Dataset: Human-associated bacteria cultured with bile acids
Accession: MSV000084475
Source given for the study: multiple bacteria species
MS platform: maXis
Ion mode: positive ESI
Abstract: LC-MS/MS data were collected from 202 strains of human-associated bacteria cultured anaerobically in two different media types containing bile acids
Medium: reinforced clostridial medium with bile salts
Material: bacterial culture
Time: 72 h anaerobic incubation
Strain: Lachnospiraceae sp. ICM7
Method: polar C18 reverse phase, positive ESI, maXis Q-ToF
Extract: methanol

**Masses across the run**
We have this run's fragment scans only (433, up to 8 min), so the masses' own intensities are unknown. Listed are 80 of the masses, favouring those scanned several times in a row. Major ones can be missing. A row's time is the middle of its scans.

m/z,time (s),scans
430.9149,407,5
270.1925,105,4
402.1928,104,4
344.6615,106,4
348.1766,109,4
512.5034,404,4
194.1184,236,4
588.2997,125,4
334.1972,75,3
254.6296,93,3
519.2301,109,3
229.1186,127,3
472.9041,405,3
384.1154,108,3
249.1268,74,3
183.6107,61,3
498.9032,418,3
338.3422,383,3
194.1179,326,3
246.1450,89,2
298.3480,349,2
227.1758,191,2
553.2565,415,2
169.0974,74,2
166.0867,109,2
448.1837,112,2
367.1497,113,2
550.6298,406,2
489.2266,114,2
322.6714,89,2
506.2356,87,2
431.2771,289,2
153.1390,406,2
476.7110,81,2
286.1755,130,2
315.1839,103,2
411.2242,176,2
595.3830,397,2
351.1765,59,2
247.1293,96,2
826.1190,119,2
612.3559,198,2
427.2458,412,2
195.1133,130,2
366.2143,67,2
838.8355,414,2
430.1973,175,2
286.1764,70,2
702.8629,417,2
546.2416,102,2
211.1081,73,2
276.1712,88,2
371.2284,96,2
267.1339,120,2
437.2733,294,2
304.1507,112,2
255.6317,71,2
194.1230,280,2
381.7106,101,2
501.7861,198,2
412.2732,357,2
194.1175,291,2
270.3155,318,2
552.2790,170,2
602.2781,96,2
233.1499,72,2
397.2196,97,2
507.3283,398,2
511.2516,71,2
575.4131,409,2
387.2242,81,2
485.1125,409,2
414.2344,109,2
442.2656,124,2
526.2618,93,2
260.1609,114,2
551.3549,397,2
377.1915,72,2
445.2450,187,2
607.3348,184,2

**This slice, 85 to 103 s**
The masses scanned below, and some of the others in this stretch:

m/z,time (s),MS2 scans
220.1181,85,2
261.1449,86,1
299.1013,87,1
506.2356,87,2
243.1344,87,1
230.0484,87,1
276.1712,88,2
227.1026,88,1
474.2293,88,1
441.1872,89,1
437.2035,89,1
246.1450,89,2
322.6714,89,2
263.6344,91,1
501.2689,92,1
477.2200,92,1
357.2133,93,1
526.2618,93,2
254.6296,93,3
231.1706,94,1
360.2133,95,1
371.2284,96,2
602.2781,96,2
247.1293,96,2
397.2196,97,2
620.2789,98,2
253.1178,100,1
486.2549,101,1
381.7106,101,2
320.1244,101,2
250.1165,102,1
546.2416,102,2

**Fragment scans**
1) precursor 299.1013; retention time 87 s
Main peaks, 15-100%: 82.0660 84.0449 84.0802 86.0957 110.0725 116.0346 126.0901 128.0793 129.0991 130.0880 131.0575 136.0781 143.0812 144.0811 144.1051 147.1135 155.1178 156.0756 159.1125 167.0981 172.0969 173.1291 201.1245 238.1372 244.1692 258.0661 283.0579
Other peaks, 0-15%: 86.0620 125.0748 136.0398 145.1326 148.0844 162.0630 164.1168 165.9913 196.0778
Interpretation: Precursor loses H3PO4 to 201.1245. By mass alone: 144.0811 C10H10N+, 143.0812 C6H11N2O2+, 116.0346 C4H6NO3+, 86.0957 C5H12N+, 84.0802 C5H10N+, 84.0449 C4H6NO+, 82.0660 C5H8N+. Often a marker: 86.0957 (leucine or isoleucine immonium), 84.0802 (lysine or pipecolate immonium), 84.0449 (glutamate or glutamine fragment); isomers are possible.

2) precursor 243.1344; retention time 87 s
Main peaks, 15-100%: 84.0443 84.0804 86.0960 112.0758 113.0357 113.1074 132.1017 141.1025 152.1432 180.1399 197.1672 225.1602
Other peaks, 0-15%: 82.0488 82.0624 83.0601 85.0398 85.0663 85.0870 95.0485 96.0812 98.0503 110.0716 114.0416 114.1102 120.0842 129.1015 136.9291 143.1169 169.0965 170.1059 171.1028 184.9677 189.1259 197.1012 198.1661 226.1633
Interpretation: Likely formula C11H18N2O4 ([M+H]+, ion C11H19N2O4+). Likely class: Carboxylic acids and derivatives.
Peaks:
  169.0965 = C8H13N2O2+ loss of C3H6O2
  152.1432 = C10H18N+ loss of CHNO4
  141.1025 = C7H13N2O+
  132.1017 = C6H14NO2+
  129.1015 = C6H13N2O+
  113.1074 = C6H13N2+
  112.0758 = C6H10NO+
  96.0812 = C6H10N+
  95.0485 = C6H7O+
  86.0960 = C5H12N+
  85.0398 = C3H5N2O+
  84.0804 = C5H10N+
  84.0443 = C4H6NO+
  83.0601 = C4H7N2+

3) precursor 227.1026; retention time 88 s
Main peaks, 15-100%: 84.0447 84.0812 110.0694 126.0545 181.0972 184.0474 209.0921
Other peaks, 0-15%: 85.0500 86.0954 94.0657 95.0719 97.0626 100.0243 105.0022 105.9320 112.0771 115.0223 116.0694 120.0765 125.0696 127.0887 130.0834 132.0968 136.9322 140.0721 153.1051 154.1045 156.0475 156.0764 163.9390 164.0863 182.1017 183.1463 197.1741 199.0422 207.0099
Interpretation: The ion is C10H15N2O4+. This scan alone may not settle the call.
Peaks:
  209.0921 = C10H13N2O3+ loss of H2O
  184.0474 = C7H8N2O4+•
  181.0972 = C9H13N2O2+ loss of CH2O2
  126.0545 = C6H8NO2+
  86.0954 = C5H12N+
  84.0812 = C5H10N+
  84.0447 = C4H6NO+

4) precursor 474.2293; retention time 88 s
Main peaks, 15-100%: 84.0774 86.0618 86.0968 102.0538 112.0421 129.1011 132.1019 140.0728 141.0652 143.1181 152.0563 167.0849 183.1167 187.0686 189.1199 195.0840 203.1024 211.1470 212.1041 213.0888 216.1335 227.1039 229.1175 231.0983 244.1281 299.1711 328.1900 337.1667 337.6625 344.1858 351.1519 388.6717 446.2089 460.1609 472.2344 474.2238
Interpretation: By mass alone: 143.1181 C7H15N2O+, 141.0652 C6H9N2O2+, 86.0968 C5H12N+. Often a marker: 86.0968 (leucine or isoleucine immonium); isomers are possible.

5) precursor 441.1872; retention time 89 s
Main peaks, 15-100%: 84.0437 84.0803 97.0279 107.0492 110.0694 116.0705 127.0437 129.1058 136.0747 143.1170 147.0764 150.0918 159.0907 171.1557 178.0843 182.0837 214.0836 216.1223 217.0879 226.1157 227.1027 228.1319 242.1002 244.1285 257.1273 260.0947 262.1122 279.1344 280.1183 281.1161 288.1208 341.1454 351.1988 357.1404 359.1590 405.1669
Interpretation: Likely formula C20H28N2O9 ([M+H]+, ion C20H29N2O9+). Likely class: Carboxylic acids and derivatives. This scan alone may not settle the call.
Peaks:
  405.1669 = C20H25N2O7+ loss of 2 H2O
  359.1590 = C19H23N2O5+
  357.1404 = C16H23NO8+•
  341.1454 = C16H23NO7+•
  288.1208 = C13H20O7+•
  281.1161 = C18H17O3+
  280.1183 = C14H18NO5+
  279.1344 = C14H19N2O4+
  260.0947 = C17H12N2O+•
  257.1273 = C15H17N2O2+
  227.1027 = C10H15N2O4+
  217.0879 = C16H11N+•
  216.1223 = C10H18NO4+
  214.0836 = C10H14O5+•
  182.0837 = C12H10N2+•
  159.0907 = C10H11N2+
  150.0918 = C9H12NO+
  147.0764 = C5H11N2O3+
  143.1170 = C7H15N2O+
  136.0747 = C8H10NO+
  116.0705 = C5H10NO2+
  107.0492 = C7H7O+
  97.0279 = C5H5O2+
  84.0803 = C5H10N+
  84.0437 = C4H6NO+
Chance of each structure for C20H28N2O9 [M+H]+:
  O=C(CNC(Cc1ccc(O)cc1)C(=O)N1CCCC1C(=O)O)C(O)C(O)C(O)CO (in silico) 6%
  O=C(O)C1CCCN1C(=O)C(Cc1ccc(O)cc1)NCC1(O)OC(CO)C(O)C1O (in silico) 5%
  other 89%

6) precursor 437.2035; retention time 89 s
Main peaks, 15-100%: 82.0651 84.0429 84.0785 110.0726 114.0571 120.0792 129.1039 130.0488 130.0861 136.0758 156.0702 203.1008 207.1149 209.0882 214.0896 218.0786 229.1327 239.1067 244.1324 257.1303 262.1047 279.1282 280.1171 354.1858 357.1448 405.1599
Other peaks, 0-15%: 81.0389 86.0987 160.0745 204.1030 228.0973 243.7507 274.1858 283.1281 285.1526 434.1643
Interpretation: Best ion formula, uncertain: C20H29N4O7+. This scan alone may not settle the call.
Peaks:
  357.1448 = C19H21N2O5+
  283.1281 = C13H19N2O5+
  280.1171 = C14H18NO5+
  279.1282 = C9H19N4O6+
  244.1324 = C15H18NO2+
  239.1067 = C16H15O2+
  229.1327 = C14H17N2O+
  228.0973 = C9H14N3O4+
  209.0882 = C5H13N4O5+
  160.0745 = C8H8N4+•
  136.0758 = C8H10NO+
  130.0861 = C6H12NO2+
  82.0651 = C5H8N+

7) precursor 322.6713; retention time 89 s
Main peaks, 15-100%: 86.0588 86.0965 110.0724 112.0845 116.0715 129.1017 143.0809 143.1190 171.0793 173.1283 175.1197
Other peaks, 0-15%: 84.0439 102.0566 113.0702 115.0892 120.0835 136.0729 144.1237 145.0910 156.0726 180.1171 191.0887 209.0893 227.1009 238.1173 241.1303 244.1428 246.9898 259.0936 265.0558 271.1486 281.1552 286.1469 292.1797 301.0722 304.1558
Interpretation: By mass alone: 116.0715 C5H10NO2+, 113.0702 C5H9N2O+, 86.0965 C5H12N+, 84.0439 C4H6NO+. Often a marker: 86.0965 (leucine or isoleucine immonium); isomers are possible.

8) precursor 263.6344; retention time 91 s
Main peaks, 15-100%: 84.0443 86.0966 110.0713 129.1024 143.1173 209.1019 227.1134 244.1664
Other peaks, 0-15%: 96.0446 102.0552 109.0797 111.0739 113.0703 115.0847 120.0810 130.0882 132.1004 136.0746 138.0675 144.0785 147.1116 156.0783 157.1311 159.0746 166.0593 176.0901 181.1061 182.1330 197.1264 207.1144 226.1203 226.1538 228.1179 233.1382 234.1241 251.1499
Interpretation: Not annotated.

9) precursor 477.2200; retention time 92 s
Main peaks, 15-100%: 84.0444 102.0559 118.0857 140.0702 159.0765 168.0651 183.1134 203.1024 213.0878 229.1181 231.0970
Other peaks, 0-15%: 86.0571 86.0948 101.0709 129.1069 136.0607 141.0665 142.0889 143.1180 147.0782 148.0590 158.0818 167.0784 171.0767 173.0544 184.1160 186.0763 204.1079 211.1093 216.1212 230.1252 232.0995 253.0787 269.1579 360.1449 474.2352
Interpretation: Reads as magnesium adduct ion (MgC15H39N3O10S+).

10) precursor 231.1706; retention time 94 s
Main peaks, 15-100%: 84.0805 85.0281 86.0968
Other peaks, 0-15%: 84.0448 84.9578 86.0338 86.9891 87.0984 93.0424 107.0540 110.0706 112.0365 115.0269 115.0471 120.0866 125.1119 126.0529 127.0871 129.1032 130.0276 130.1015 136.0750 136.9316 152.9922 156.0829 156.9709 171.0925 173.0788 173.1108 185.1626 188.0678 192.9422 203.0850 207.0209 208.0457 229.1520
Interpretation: [M+H]+ of C11H22N2O3; a weak lead is ValylIsoleucine, CCC(C)C(NC(=O)C(N)C(C)C)C(=O)O or something close to it. Likely class: Carboxylic acids and derivatives.
Peaks:
  86.0968 = C5H12N+
  85.0281 = C4H5O2+
  84.0805 = C5H10N+

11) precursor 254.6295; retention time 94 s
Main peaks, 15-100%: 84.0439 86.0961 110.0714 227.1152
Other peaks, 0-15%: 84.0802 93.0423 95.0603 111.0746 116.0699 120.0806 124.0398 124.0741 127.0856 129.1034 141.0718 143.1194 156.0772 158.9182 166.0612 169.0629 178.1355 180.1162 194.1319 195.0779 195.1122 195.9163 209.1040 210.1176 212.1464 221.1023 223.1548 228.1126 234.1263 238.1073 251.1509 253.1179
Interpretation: Not annotated.

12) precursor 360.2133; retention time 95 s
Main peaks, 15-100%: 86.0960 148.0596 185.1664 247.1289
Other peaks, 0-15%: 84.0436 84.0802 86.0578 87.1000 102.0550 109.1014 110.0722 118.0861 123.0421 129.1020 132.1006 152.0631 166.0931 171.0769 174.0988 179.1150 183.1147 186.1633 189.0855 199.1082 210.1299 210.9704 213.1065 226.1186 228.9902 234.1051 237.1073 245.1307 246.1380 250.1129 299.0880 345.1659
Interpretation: [M+H]+ of C16H29N3O6; a weak lead is Leu-Val-Glu, CC(C)CC(N)C(=O)NC(C(=O)NC(CCC(=O)O)C(=O)O)C(C)C or something close to it.
Peaks:
  247.1289 = C10H19N2O5+
  237.1073 = C8H17N2O6+
  171.0769 = C7H11N2O3+
  148.0596 = C5H10NO4+
  129.1020 = C6H13N2O+
  110.0722 = C5H8N3+
  102.0550 = C4H8NO2+
  86.0960 = C5H12N+
  84.0802 = C5H10N+
  84.0436 = C4H6NO+
Chance of each structure for C16H29N3O6 [M+H]+:
  Leu-Val-Glu, CC(C)CC(N)C(=O)NC(C(=O)NC(CCC(=O)O)C(=O)O)C(C)C 28%
  Ile-Val-Glu, CCC(C)C(N)C(=O)NC(C(=O)NC(CCC(=O)O)C(=O)O)C(C)C 13%
  other 59%

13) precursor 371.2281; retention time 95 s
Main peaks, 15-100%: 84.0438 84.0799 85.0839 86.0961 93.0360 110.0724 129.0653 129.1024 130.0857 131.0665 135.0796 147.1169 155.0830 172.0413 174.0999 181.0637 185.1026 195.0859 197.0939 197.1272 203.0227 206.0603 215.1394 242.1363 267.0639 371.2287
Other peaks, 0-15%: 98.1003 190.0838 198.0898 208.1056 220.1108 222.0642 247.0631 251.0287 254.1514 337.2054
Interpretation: The ion is C17H31N4O5+. This scan alone may not settle the call.
Peaks:
  371.2287 = C17H31N4O5+ precursor
  242.1363 = C10H18N4O3+•
  215.1394 = C10H19N2O3+
  197.1272 = C10H17N2O2+
  197.0939 = C12H11N3+•
  185.1026 = C7H13N4O2+
  147.1169 = C11H15+
  135.0796 = C9H11O+
  130.0857 = C6H12NO2+
  129.1024 = C6H13N2O+
  129.0653 = C5H9N2O2+
  86.0961 = C5H12N+
  84.0799 = C5H10N+
  84.0438 = C4H6NO+

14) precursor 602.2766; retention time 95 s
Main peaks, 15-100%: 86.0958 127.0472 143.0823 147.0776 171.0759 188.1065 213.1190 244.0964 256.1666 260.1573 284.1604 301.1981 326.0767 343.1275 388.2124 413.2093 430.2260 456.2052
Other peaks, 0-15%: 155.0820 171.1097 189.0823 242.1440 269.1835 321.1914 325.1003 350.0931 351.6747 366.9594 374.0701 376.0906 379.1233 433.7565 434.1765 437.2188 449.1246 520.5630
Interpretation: Likely formula C24H39N7O11 ([M+H]+, ion C24H40N7O11+). This scan alone may not settle the call.
Peaks:
  456.2052 = C14H30N7O10+
  449.1246 = C14H21N6O11+
  434.1765 = C17H28N3O10+
  350.0931 = C10H16N5O9+
  343.1275 = C15H21NO8+•
  301.1981 = C12H25N6O3+
  269.1835 = C9H25N4O5+
  244.0964 = C14H14NO3+
  213.1190 = C5H17N4O5+
  188.1065 = C12H14NO+
  171.0759 = C7H11N2O3+
  155.0820 = C7H11N2O2+
  143.0823 = C6H11N2O2+
  86.0958 = C5H12N+

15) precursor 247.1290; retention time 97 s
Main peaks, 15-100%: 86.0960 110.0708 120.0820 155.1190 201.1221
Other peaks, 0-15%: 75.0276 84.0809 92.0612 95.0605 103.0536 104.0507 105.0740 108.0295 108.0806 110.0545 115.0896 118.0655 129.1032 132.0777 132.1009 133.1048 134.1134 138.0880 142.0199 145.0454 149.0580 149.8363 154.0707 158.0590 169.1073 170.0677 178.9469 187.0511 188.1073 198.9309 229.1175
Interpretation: Best ion formula, uncertain: C10H19N2O5+. Likely class: Carboxylic acids and derivatives.
Peaks:
  229.1175 = C10H17N2O4+ loss of H2O
  201.1221 = C9H17N2O3+ loss of CH2O2
  170.0677 = C7H10N2O3+•
  158.0590 = C10H8NO+
  154.0707 = C4H12NO5+ loss of C6H7N
  118.0655 = C8H8N+
  108.0806 = C7H10N+
  108.0295 = C2H6NO4+
  103.0536 = C8H7+
  95.0605 = C5H7N2+
  86.0960 = C5H12N+
  84.0809 = C5H10N+
Chance of each structure for C10H18N2O5 [M+H]+:
  Ile-Asp, CCC(C)C(N)C(=O)NC(CC(=O)O)C(=O)O 6%
  beta-Asp-Ile, CCC(C)C(NC(=O)CC(N)C(=O)O)C(=O)O 5%
  other 89%

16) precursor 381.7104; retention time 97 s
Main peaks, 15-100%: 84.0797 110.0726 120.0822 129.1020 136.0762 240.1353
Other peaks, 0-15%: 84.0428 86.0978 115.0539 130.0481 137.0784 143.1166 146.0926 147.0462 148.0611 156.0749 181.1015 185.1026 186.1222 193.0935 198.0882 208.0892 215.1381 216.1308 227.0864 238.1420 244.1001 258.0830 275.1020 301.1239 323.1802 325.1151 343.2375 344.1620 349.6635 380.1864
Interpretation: By mass alone: 136.0762 C8H10NO+, 115.0539 C9H7+. Often a marker: 136.0762 (tyrosine immonium); isomers are possible.

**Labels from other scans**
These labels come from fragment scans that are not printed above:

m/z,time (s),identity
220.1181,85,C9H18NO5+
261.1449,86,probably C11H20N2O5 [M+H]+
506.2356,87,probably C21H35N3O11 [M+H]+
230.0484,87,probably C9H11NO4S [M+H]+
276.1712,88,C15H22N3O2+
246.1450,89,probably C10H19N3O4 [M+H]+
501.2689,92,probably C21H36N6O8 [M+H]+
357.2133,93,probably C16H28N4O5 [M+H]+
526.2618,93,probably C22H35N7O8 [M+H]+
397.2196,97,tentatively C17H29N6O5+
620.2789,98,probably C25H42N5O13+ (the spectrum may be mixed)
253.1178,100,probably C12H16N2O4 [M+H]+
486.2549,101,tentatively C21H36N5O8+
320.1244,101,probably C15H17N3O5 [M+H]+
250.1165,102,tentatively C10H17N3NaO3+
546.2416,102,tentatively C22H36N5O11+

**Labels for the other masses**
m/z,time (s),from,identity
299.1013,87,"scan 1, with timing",probably [M+K]+ of the molecule that gives 261.1449 (C11H20N2O5)
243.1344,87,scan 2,probably C11H18N2O4 [M+H]+
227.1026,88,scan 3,probably C10H15N2O4+
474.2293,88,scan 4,unlabelled
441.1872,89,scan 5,probably C20H28N2O9 [M+H]+
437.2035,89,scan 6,tentatively C20H29N4O7+
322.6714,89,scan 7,unlabelled
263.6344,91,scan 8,unlabelled
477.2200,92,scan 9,probably a magnesium adduct ion
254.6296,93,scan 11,unlabelled
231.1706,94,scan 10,"tentatively ValylIsoleucine or an isomer, C11H22N2O3 [M+H]+"
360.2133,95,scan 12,"tentatively Leu-Val-Glu or an isomer, C16H29N3O6 [M+H]+"
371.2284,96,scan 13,probably C17H31N4O5+
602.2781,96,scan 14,probably C24H39N7O11 [M+H]+
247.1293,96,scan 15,tentatively C10H19N2O5+
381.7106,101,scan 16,unlabelled

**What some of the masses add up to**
- At 86 s, 2 masses probably come from one molecule, C11H20N2O5: 261.1449 [M+H]+ and 299.1013 [M+K]+.